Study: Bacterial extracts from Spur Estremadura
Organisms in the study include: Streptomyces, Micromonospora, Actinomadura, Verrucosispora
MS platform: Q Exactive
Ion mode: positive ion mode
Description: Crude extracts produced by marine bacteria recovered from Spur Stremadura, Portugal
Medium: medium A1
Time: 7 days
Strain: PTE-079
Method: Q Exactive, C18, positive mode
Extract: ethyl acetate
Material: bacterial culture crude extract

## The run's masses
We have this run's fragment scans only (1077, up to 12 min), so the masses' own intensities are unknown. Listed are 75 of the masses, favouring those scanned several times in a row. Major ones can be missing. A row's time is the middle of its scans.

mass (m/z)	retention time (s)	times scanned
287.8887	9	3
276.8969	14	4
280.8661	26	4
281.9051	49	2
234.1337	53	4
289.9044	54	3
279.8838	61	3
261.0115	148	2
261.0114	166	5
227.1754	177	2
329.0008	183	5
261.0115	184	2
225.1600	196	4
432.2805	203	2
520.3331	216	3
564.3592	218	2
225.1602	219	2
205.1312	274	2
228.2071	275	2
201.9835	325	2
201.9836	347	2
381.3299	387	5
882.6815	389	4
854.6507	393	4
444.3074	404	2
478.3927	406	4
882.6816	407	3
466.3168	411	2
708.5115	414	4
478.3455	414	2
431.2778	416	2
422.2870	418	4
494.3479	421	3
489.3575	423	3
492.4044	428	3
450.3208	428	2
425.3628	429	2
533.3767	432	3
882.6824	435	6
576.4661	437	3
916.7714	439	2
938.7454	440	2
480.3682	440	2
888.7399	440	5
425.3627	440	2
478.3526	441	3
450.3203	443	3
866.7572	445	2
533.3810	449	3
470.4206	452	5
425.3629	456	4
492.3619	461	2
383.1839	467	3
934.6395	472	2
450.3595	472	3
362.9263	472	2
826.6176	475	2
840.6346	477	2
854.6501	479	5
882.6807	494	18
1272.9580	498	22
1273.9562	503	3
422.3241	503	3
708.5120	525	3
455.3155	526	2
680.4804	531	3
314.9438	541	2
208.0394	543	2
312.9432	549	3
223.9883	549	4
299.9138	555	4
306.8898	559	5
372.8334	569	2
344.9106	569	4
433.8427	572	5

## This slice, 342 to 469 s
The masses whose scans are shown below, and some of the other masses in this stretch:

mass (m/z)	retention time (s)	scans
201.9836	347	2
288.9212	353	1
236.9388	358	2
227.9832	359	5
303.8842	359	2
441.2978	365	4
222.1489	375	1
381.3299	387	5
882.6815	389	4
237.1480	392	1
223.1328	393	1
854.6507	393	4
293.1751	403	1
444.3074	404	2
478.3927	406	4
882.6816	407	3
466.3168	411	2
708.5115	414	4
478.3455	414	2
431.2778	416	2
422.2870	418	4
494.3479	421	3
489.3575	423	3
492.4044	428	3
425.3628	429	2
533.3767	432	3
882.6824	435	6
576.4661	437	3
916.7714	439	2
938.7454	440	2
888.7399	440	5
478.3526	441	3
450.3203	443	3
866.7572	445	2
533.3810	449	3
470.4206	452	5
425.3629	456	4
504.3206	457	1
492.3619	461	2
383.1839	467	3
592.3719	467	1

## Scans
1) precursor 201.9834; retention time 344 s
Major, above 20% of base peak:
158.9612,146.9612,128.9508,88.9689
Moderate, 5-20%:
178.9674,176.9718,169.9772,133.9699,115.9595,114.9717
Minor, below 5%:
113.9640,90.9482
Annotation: Likely inorganic or metal-containing ion. Confidence 0.80.

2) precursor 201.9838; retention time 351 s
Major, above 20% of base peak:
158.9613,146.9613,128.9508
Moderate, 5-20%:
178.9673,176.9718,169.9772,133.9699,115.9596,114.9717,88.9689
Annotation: Likely inorganic or metal-containing ion. Confidence 0.80.

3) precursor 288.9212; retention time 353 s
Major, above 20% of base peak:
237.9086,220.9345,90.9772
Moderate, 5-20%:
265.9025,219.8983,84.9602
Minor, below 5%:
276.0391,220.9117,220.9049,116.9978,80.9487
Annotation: Likely inorganic or metal-containing ion. Confidence 0.80.

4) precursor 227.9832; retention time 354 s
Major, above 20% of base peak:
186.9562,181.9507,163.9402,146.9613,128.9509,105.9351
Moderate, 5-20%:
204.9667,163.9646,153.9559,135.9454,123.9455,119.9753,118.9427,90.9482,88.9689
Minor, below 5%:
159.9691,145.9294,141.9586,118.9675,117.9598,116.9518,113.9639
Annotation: Likely inorganic or metal-containing ion. Confidence 0.80.

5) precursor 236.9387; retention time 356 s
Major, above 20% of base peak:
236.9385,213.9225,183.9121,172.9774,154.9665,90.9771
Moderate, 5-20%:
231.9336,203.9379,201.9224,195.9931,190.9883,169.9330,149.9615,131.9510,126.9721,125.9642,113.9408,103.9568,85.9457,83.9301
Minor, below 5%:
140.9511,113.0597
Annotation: Likely inorganic or metal-containing ion. Confidence 0.80.

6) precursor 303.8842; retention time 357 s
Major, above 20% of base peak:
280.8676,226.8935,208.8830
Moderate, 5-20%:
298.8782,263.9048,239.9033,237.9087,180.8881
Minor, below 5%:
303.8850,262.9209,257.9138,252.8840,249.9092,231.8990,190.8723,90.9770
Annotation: Likely inorganic or metal-containing ion. Confidence 0.80.

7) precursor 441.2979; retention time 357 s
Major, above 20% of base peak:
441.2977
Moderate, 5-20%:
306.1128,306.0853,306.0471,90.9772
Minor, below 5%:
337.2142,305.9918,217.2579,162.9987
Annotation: Ion formula probably C26H42NaO4+. A better scan would help confirm this.

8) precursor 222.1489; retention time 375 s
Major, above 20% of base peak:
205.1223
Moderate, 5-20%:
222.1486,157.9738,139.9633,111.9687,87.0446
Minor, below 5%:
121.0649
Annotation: Composition C13H20NO2+; not identified further. Confidence 0.99.
Peak assignments:
  87.0446 = C4H7O2+
  205.1223 = C13H17O2+ (loss of NH3)
  222.1486 = C13H20NO2+ (precursor)

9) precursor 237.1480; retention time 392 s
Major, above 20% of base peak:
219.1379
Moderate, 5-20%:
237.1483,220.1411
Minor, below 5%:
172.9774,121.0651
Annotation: Composition C14H21O3+; not identified further. Confidence 0.95.
Peak assignments:
  219.1379 = C14H19O2+ (loss of H2O)
  237.1483 = C14H21O3+ (precursor)

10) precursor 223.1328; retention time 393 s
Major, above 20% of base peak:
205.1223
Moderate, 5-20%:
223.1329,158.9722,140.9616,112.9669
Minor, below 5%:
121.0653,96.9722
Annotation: Likely formula C13H18O3 ([M+H]+, ion C13H19O3+). Confidence 0.84.
Peak assignments:
  205.1223 = C13H17O2+ (loss of H2O)
  223.1329 = C13H19O3+ (precursor)

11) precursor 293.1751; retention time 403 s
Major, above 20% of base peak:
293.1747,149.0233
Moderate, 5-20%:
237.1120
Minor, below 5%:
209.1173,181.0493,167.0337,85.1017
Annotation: Likely formula C17H24O4 ([M+H]+, ion C17H25O4+). Confidence 0.86.
Peak assignments:
  149.0233 = C8H5O3+
  181.0493 = C9H9O4+
  209.1173 = C12H17O3+ (loss of C5H8O)
  237.1120 = C13H17O4+ (loss of C4H8)
  293.1747 = C17H25O4+ (precursor)

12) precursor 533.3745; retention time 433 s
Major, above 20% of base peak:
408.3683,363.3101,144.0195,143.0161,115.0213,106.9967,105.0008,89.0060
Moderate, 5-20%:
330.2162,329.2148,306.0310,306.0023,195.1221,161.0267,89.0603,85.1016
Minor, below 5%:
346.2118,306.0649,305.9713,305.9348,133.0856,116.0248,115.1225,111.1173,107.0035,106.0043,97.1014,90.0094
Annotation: Fragments with one fitting formula: 89.0603 C4H9O2+, 85.1016 C6H13+.

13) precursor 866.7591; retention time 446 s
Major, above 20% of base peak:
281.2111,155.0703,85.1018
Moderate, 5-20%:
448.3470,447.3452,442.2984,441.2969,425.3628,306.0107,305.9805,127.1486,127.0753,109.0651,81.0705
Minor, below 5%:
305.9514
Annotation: Fragments with one fitting formula: 127.1486 C9H19+, 109.0651 C7H9O+, 85.1018 C6H13+, 81.0705 C6H9+.

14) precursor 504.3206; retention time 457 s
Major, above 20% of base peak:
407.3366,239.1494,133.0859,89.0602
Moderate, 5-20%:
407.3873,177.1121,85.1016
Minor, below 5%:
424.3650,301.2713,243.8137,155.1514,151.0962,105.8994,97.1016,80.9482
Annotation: [M+NH4]+ of C22H46O9S; probably C12-alkyl-5-ethoxy-sulfate, CCCCCCCCCCCCOCCOCCOCCOCCOCCOS(=O)(=O)O or a near isomer. Confidence 0.73.
Peak assignments:
  85.1016 = C6H13+
  89.0602 = C4H9O2+
  97.1016 = C7H13+
  133.0859 = C6H13O3+
  151.0962 = C6H15O4+
  177.1121 = C8H17O4+
  239.1494 = C10H23O6+
  407.3366 = C22H47O6+ (loss of H3NO3S)

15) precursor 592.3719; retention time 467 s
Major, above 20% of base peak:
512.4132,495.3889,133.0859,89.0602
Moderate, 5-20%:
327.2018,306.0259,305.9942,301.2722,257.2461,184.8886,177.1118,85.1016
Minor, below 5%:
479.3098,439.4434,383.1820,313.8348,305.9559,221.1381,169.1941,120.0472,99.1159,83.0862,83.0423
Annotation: [M+NH4]+ of C26H54O11S; a weak lead is CCCCCCCCCCCCOCCOCCOCCOCCOCCOCCOCCOS(=O)(=O)O or something close to it. Confidence 0.56.
Peak assignments:
  85.1016 = C6H13+
  89.0602 = C4H9O2+
  133.0859 = C6H13O3+
  177.1118 = C8H17O4+
  221.1381 = C10H21O5+
  327.2018 = C14H31O8+
  495.3889 = C26H55O8+ (loss of H3NO3S)

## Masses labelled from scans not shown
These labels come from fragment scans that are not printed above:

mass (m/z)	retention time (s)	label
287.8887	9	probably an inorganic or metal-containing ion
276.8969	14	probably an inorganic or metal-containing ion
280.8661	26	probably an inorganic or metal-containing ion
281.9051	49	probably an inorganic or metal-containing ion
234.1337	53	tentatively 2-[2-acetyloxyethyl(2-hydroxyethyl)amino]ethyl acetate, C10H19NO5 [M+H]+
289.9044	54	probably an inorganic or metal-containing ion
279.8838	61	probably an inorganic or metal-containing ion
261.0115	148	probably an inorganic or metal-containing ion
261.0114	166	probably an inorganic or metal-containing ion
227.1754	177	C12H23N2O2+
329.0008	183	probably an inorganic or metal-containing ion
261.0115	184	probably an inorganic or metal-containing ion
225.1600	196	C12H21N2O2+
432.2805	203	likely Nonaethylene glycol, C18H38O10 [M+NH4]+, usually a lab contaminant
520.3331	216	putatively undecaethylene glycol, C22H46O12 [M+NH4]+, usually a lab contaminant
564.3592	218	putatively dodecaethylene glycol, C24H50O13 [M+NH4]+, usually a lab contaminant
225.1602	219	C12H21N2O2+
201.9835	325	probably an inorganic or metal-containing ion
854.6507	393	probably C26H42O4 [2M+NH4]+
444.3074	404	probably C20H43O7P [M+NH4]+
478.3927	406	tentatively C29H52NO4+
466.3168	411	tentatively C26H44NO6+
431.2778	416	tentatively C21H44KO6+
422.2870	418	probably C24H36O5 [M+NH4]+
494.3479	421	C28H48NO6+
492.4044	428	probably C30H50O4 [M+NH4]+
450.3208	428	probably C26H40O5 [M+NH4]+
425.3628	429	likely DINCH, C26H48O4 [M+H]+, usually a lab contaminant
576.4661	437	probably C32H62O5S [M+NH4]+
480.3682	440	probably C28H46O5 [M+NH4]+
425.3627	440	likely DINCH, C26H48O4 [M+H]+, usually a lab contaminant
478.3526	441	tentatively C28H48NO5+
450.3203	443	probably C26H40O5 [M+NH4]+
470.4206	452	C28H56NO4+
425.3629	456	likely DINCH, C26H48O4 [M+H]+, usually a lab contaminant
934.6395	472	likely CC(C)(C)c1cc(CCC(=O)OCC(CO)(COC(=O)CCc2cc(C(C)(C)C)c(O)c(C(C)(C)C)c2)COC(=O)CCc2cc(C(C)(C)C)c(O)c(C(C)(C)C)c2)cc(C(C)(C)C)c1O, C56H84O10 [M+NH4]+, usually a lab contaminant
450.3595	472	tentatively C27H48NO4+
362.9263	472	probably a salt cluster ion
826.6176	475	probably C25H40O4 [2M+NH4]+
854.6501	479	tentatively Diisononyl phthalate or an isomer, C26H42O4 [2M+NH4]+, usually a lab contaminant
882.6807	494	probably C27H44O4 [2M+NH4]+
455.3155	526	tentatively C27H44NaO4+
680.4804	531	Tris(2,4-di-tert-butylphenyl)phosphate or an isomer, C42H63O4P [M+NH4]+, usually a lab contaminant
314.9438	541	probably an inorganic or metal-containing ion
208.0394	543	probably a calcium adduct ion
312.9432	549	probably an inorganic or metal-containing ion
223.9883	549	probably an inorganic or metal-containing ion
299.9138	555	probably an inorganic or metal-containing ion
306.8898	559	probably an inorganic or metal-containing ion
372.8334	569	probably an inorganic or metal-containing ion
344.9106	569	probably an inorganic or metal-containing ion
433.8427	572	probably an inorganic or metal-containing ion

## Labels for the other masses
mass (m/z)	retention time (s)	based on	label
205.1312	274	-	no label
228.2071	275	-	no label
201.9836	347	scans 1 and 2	probably an inorganic or metal-containing ion
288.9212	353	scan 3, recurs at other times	probably an inorganic or metal-containing ion (perhaps background, or a peak's tail)
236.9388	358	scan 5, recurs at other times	probably an inorganic or metal-containing ion (perhaps background, or a peak's tail)
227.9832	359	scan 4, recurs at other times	probably an inorganic or metal-containing ion (perhaps background, or a peak's tail)
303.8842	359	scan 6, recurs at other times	probably an inorganic or metal-containing ion (perhaps background, or a peak's tail)
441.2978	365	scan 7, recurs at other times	tentatively C26H42NaO4+ (perhaps background, or a peak's tail)
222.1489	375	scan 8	C13H20NO2+
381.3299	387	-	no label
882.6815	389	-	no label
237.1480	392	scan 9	C14H21O3+
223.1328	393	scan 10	probably C13H18O3 [M+H]+
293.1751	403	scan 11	probably C17H24O4 [M+H]+
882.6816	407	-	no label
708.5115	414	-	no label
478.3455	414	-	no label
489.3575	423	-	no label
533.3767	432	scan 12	no label
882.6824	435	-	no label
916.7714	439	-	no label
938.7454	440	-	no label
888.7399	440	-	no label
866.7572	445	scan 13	no label
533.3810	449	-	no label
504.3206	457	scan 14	likely C12-alkyl-5-ethoxy-sulfate or an isomer, C22H46O9S [M+NH4]+, usually a lab contaminant
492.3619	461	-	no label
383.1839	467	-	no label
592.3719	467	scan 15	tentatively CCCCCCCCCCCCOCCOCCOCCOCCOCCOCCOCCOS(=O)(=O)O or an isomer, C26H54O11S [M+NH4]+, usually a lab contaminant
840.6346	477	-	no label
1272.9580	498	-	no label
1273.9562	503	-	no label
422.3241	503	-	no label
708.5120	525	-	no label